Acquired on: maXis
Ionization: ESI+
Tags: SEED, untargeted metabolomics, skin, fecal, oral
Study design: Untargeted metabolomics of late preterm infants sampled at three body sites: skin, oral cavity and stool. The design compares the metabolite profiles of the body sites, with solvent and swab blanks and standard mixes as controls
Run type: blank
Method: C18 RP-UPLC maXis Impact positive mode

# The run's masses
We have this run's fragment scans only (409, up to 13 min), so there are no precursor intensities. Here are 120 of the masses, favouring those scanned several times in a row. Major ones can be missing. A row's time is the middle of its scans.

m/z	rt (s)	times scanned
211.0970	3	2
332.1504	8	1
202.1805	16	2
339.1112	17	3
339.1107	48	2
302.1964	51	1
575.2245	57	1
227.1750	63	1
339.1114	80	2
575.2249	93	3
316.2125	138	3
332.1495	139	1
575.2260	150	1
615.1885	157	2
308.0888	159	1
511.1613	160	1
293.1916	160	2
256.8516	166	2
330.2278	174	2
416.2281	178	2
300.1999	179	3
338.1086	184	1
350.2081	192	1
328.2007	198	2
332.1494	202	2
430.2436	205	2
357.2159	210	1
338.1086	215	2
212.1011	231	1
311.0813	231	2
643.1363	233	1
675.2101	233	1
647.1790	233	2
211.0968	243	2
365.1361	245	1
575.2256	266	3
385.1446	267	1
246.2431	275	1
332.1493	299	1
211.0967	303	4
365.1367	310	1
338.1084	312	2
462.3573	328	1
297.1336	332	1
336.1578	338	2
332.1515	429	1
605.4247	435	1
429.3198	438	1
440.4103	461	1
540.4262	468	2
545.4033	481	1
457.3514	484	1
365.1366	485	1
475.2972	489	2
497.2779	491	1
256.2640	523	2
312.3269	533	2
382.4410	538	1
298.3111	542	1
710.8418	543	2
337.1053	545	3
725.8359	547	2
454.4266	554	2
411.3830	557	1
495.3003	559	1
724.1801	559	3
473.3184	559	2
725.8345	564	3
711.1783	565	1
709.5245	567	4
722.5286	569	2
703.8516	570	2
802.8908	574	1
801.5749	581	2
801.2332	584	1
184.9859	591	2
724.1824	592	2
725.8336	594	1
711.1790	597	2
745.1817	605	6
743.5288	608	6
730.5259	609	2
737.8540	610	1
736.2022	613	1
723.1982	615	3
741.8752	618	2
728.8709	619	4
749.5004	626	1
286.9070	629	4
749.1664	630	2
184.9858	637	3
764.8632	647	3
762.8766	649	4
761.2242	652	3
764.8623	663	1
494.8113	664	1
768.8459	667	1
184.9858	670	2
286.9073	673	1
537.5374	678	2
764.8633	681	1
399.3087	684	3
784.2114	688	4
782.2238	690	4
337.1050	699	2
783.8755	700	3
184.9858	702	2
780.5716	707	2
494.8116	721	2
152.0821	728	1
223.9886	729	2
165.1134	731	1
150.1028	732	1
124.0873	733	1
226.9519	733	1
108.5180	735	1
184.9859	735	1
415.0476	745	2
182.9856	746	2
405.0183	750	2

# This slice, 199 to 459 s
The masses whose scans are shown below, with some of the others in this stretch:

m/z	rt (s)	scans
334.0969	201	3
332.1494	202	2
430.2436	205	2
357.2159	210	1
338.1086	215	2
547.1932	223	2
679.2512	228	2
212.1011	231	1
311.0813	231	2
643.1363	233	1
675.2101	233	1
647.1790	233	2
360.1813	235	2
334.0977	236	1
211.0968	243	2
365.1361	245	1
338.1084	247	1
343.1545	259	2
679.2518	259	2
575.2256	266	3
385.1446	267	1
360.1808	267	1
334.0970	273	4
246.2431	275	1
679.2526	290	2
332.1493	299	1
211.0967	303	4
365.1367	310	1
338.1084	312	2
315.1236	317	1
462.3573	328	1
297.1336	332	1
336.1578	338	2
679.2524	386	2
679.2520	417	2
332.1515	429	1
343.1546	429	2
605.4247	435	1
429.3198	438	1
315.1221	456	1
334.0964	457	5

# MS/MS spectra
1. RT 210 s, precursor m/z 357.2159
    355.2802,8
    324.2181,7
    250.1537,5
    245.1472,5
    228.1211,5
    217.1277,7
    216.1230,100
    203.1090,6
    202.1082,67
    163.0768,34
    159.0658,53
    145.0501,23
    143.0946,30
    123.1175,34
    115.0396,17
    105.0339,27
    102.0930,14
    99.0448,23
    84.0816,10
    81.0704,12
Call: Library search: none. Formula: undetermined. By mass alone: 123.1175 C9H15+, 84.0816 C5H10N+.

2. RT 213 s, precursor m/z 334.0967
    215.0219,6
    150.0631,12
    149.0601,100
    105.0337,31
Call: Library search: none. Formula: undetermined.

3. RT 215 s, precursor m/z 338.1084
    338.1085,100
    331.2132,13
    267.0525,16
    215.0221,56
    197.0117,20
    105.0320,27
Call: Tentative composition C18H18NaO5+. What was isolated is the M+1 isotope of that ion.

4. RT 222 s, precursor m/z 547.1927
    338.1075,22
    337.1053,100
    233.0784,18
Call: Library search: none. Formula candidates: C26H31N2O11+ 0.11.

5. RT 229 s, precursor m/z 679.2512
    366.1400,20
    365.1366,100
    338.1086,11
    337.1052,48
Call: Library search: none. Formula candidates: C40H39O10+ 0.12.

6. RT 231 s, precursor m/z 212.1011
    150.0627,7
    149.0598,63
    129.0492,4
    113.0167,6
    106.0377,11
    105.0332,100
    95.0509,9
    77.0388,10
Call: [M+H]+ of C11H14O4; best candidate, uncertain: 2-(2-Hydroxyethoxy)ethyl benzoate, O=C(OCCOCCO)c1ccccc1. Estimated probability 0.68. Class: Benzene and substituted derivatives. What was isolated is the M+1 isotope of that ion.

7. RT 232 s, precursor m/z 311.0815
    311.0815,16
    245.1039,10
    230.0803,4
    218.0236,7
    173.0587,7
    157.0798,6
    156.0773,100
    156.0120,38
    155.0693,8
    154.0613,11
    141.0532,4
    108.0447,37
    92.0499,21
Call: Likely Sulfadimethoxine, COc1cc(NS(=O)(=O)c2ccc(N)cc2)nc(OC)n1 (C12H14N4O4S, [M+H]+). Estimated probability 0.79. Class: Benzene and substituted derivatives.
Ranked candidates for C12H14N4O4S [M+H]+:
  Sulfadimethoxine, COc1cc(NS(=O)(=O)c2ccc(N)cc2)nc(OC)n1 0.79
  sulphamoprine, COc1cc(OC)nc(NS(=O)(=O)c2ccc(N)cc2)n1 0.09
  Sulfadoxine, COc1ncnc(NS(=O)(=O)c2ccc(N)cc2)c1OC 0.05
  other 0.07
Peaks:
  92.0499 C6H6N+
  108.0447 C6H6NO+
  154.0613 C6H8N3O2+ (C6H7NO2S lost)
  156.0120 C6H6NO2S+ (C6H9N3O2 lost)
  156.0773 C6H10N3O2+ (C6H5NO2S lost)
  218.0236 C6H8N3O4S+ (C6H7N lost)
  245.1039 C12H13N4O2+ (H2O2S lost)
  311.0815 C12H15N4O4S+ (precursor)

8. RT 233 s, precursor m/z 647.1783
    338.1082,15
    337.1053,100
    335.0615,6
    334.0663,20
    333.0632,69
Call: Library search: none. Formula candidates: C34H31O13+ 0.17.

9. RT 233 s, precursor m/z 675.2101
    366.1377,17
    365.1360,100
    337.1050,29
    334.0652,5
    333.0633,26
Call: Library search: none. Formula candidates: C36H35O13+ 0.11.

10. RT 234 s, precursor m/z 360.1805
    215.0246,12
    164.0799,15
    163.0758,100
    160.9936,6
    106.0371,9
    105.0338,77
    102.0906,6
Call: [M+NH4]+ of C20H22O5; best candidate, uncertain: Di(propylene glycol) dibenzoate, CC(COCC(C)OC(=O)c1ccccc1)OC(=O)c1ccccc1. Estimated probability 0.62.
Ranked candidates for C20H22O5 [M+NH4]+:
  Di(propylene glycol) dibenzoate, CC(COCC(C)OC(=O)c1ccccc1)OC(=O)c1ccccc1 0.62
  2-(2-benzoyloxypropoxy)propyl benzoate, CC(COC(=O)c1ccccc1)OCC(C)OC(=O)c1ccccc1 0.14
  2-(1-benzoyloxypropan-2-yloxy)propyl benzoate, CC(COC(=O)c1ccccc1)OC(C)COC(=O)c1ccccc1 0.06
  3-(3-benzoyloxypropoxy)propyl benzoate, O=C(OCCCOCCCOC(=O)c1ccccc1)c1ccccc1 0.04
  other 0.14
Peaks:
  105.0338 C7H5O+
  163.0758 C10H11O2+ (C10H15NO3 lost)

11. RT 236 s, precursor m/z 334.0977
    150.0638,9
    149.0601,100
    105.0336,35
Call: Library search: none. Formula: undetermined.

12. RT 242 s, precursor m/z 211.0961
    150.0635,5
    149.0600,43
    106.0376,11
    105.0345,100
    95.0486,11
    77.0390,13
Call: Likely 2-(2-Hydroxyethoxy)ethyl benzoate, O=C(OCCOCCO)c1ccccc1 (C11H14O4, [M+H]+). Estimated probability 0.74.
Ranked candidates for C11H14O4 [M+H]+:
  2-(2-Hydroxyethoxy)ethyl benzoate, O=C(OCCOCCO)c1ccccc1 0.74
  other 0.26
Peaks:
  77.0390 C6H5+ phenyl
  95.0486 C6H7O+ (C5H8O3 lost)
  105.0345 C7H5O+ benzoyl
  149.0600 C9H9O2+ (C2H6O2 lost)

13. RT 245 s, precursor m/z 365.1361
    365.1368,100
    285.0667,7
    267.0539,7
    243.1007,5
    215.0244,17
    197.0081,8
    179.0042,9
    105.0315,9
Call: Tentative composition C20H22NaO5+. This ion alone may not settle the call.

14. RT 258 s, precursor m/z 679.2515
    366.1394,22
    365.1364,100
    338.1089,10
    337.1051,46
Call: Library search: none. Formula candidates: C40H39O10+ 0.13.

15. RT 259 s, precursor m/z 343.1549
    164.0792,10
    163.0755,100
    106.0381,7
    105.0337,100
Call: [M+H]+ of C20H22O5; best candidate, uncertain: Di(propylene glycol) dibenzoate, CC(COCC(C)OC(=O)c1ccccc1)OC(=O)c1ccccc1. Estimated probability 0.61. Class: Benzene and substituted derivatives.
Ranked candidates for C20H22O5 [M+H]+:
  Di(propylene glycol) dibenzoate, CC(COCC(C)OC(=O)c1ccccc1)OC(=O)c1ccccc1 0.61
  2-(2-benzoyloxypropoxy)propyl benzoate, CC(COC(=O)c1ccccc1)OCC(C)OC(=O)c1ccccc1 0.11
  3-(3-benzoyloxypropoxy)propyl benzoate, O=C(OCCCOCCCOC(=O)c1ccccc1)c1ccccc1 0.10
  2-(1-benzoyloxypropan-2-yloxy)propyl benzoate, CC(COC(=O)c1ccccc1)OC(C)COC(=O)c1ccccc1 0.09
  other 0.09
Peaks:
  105.0337 C7H5O+
  163.0755 C10H11O2+ (C10H12O3 lost)

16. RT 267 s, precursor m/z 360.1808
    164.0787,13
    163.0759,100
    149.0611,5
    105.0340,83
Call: [M+NH4]+ of C20H22O5; best candidate, uncertain: Di(propylene glycol) dibenzoate, CC(COCC(C)OC(=O)c1ccccc1)OC(=O)c1ccccc1. Estimated probability 0.63.
Ranked candidates for C20H22O5 [M+NH4]+:
  Di(propylene glycol) dibenzoate, CC(COCC(C)OC(=O)c1ccccc1)OC(=O)c1ccccc1 0.63
  2-(2-benzoyloxypropoxy)propyl benzoate, CC(COC(=O)c1ccccc1)OCC(C)OC(=O)c1ccccc1 0.14
  2-(1-benzoyloxypropan-2-yloxy)propyl benzoate, CC(COC(=O)c1ccccc1)OC(C)COC(=O)c1ccccc1 0.06
  3-(3-benzoyloxypropoxy)propyl benzoate, O=C(OCCCOCCCOC(=O)c1ccccc1)c1ccccc1 0.04
  other 0.13
Peaks:
  105.0340 C7H5O+
  149.0611 C9H9O2+
  163.0759 C10H11O2+ (C10H15NO3 lost)

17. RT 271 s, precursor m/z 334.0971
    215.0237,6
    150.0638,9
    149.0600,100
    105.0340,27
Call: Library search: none. Formula: undetermined.

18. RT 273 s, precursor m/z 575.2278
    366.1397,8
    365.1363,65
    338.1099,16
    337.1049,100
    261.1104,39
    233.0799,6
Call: Ion C31H36NaO9+, likely [M+Na]+ of C31H36O9; structure open. Estimated probability 0.80.

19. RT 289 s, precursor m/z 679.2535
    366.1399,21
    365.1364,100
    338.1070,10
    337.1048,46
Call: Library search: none. Formula candidates: C40H39O10+ 0.18.

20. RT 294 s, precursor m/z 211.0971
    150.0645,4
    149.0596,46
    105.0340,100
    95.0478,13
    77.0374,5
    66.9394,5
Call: Likely 2-(2-Hydroxyethoxy)ethyl benzoate, O=C(OCCOCCO)c1ccccc1 (C11H14O4, [M+H]+). Estimated probability 0.75.
Ranked candidates for C11H14O4 [M+H]+:
  2-(2-Hydroxyethoxy)ethyl benzoate, O=C(OCCOCCO)c1ccccc1 0.75
  other 0.25
Peaks:
  77.0374 C6H5+ phenyl
  95.0478 C6H7O+ (C5H8O3 lost)
  105.0340 C7H5O+ benzoyl
  149.0596 C9H9O2+ (C2H6O2 lost)

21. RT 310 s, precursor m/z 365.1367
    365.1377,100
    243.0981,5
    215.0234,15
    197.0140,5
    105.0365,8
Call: Tentative composition C20H22NaO5+. A better scan would help confirm this.

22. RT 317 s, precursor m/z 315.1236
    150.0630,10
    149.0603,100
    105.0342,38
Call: [M+H]+ of C18H18O5; best candidate, uncertain: Diethylene glycol dibenzoate, O=C(OCCOCCOC(=O)c1ccccc1)c1ccccc1. Estimated probability 0.56.
Ranked candidates for C18H18O5 [M+H]+:
  Diethylene glycol dibenzoate, O=C(OCCOCCOC(=O)c1ccccc1)c1ccccc1 0.56
  other 0.44
Peaks:
  105.0342 C7H5O+
  149.0603 C9H9O2+ (C9H10O3 lost)

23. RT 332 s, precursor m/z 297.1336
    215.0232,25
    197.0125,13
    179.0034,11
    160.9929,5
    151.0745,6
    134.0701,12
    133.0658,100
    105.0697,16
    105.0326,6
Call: Tentative composition C15H21O6+. Estimated probability 0.54.
Peaks:
  105.0326 C7H5O+ (C8H16O5 lost)
  105.0697 C8H9+ (C7H12O6 lost)
  133.0658 C9H9O+ (C6H12O5 lost)
  151.0745 C9H11O2+ (C6H10O4 lost)

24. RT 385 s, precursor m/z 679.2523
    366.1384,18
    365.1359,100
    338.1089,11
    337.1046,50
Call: [2M+Na]+ of C19H20O5; best candidate, uncertain: 2-(2-benzoyloxyethoxy)ethyl 4-methylbenzoate, Cc1ccc(C(=O)OCCOCCOC(=O)c2ccccc2)cc1. This ion alone may not settle the call. Estimated probability 0.52.

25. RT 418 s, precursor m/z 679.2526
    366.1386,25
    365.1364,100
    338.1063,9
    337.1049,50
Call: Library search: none. Formula candidates: C40H39O10+ 0.16.

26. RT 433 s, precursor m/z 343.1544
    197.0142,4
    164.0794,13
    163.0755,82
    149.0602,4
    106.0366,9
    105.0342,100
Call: [M+H]+ of C20H22O5; best candidate, uncertain: Di(propylene glycol) dibenzoate, CC(COCC(C)OC(=O)c1ccccc1)OC(=O)c1ccccc1. Estimated probability 0.60.
Ranked candidates for C20H22O5 [M+H]+:
  Di(propylene glycol) dibenzoate, CC(COCC(C)OC(=O)c1ccccc1)OC(=O)c1ccccc1 0.60
  2-(2-benzoyloxypropoxy)propyl benzoate, CC(COC(=O)c1ccccc1)OCC(C)OC(=O)c1ccccc1 0.11
  3-(3-benzoyloxypropoxy)propyl benzoate, O=C(OCCCOCCCOC(=O)c1ccccc1)c1ccccc1 0.10
  2-(1-benzoyloxypropan-2-yloxy)propyl benzoate, CC(COC(=O)c1ccccc1)OC(C)COC(=O)c1ccccc1 0.09
  other 0.10
Peaks:
  105.0342 C7H5O+
  149.0602 C9H9O2+ (C11H14O3 lost)
  163.0755 C10H11O2+ (C10H12O3 lost)

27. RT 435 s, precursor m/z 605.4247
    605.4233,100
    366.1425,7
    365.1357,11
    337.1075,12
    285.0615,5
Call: Tentative composition C32H61O10+. This ion alone may not settle the call.

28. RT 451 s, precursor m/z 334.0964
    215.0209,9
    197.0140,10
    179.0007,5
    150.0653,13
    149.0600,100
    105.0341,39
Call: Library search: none. Formula candidates: C16H17ClN3O3+ 0.40.

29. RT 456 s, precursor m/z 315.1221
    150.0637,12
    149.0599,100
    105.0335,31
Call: Likely Diethylene glycol dibenzoate, O=C(OCCOCCOC(=O)c1ccccc1)c1ccccc1 (C18H18O5, [M+H]+). A better scan would help confirm this. Estimated probability 0.83.
Ranked candidates for C18H18O5 [M+H]+:
  Diethylene glycol dibenzoate, O=C(OCCOCCOC(=O)c1ccccc1)c1ccccc1 0.83
  other 0.17
Peaks:
  105.0335 C7H5O+ benzoyl
  149.0599 C9H9O2+ (C9H10O3 lost)

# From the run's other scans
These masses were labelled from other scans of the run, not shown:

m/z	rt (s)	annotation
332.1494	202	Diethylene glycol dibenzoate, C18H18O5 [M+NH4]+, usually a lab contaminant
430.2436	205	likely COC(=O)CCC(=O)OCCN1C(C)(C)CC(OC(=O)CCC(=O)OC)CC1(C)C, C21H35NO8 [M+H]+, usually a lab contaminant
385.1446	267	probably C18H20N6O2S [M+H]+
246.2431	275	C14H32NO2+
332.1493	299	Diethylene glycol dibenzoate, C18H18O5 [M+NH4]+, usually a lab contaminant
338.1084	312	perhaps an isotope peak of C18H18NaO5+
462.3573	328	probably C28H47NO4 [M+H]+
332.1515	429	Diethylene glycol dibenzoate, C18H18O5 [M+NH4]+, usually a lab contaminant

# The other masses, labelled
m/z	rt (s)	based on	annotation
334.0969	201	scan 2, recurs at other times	unlabelled (perhaps background, or a peak's tail)
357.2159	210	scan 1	unlabelled
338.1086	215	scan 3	perhaps an isotope peak of C18H18NaO5+
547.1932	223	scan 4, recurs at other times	unlabelled (perhaps background, or a peak's tail)
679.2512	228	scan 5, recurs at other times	unlabelled (perhaps background, or a peak's tail)
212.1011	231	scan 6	perhaps an isotope peak of C11H15O4+
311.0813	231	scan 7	likely Sulfadimethoxine, C12H14N4O4S [M+H]+, often an added standard
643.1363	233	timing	probably [2M+Na]+ of the molecule that gives 311.0813 (likely Sulfadimethoxine), often an added standard
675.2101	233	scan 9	unlabelled
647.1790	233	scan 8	unlabelled
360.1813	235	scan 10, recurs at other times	tentatively Di(propylene glycol) dibenzoate, C20H22O5 [M+NH4]+, usually a lab contaminant (perhaps background, or a peak's tail)
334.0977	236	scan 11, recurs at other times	unlabelled (perhaps background, or a peak's tail)
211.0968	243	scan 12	likely 2-(2-Hydroxyethoxy)ethyl benzoate, C11H14O4 [M+H]+, usually a lab contaminant
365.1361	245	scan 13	tentatively C20H22NaO5+
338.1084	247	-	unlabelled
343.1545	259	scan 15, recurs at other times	tentatively Di(propylene glycol) dibenzoate, C20H22O5 [M+H]+, usually a lab contaminant (perhaps background, or a peak's tail)
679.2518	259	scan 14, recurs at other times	unlabelled (perhaps background, or a peak's tail)
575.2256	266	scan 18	probably C31H36O9 [M+Na]+
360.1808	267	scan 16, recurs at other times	tentatively Di(propylene glycol) dibenzoate, C20H22O5 [M+NH4]+, usually a lab contaminant (perhaps background, or a peak's tail)
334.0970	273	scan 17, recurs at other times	unlabelled (perhaps background, or a peak's tail)
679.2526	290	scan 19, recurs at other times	unlabelled (perhaps background, or a peak's tail)
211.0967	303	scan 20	likely 2-(2-Hydroxyethoxy)ethyl benzoate, C11H14O4 [M+H]+, usually a lab contaminant
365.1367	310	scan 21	tentatively C20H22NaO5+
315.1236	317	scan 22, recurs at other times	tentatively Diethylene glycol dibenzoate, C18H18O5 [M+H]+, usually a lab contaminant (perhaps background, or a peak's tail)
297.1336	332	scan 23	tentatively C15H21O6+
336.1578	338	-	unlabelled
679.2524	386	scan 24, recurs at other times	tentatively 2-(2-benzoyloxyethoxy)ethyl 4-methylbenzoate, C19H20O5 [2M+Na]+, usually a lab contaminant (perhaps background, or a peak's tail)
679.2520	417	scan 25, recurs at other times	unlabelled (perhaps background, or a peak's tail)
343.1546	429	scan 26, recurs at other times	tentatively Di(propylene glycol) dibenzoate, C20H22O5 [M+H]+, usually a lab contaminant (perhaps background, or a peak's tail)
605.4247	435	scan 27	tentatively C32H61O10+
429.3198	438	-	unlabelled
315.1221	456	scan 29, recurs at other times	likely Diethylene glycol dibenzoate, C18H18O5 [M+H]+, usually a lab contaminant (perhaps background, or a peak's tail)
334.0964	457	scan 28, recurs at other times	unlabelled (perhaps background, or a peak's tail)

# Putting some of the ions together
- At 231 s, 2 masses probably come from one molecule, likely Sulfadimethoxine (C12H14N4O4S), often an added standard: 311.0813 [M+H]+ and 643.1363 [2M+Na]+.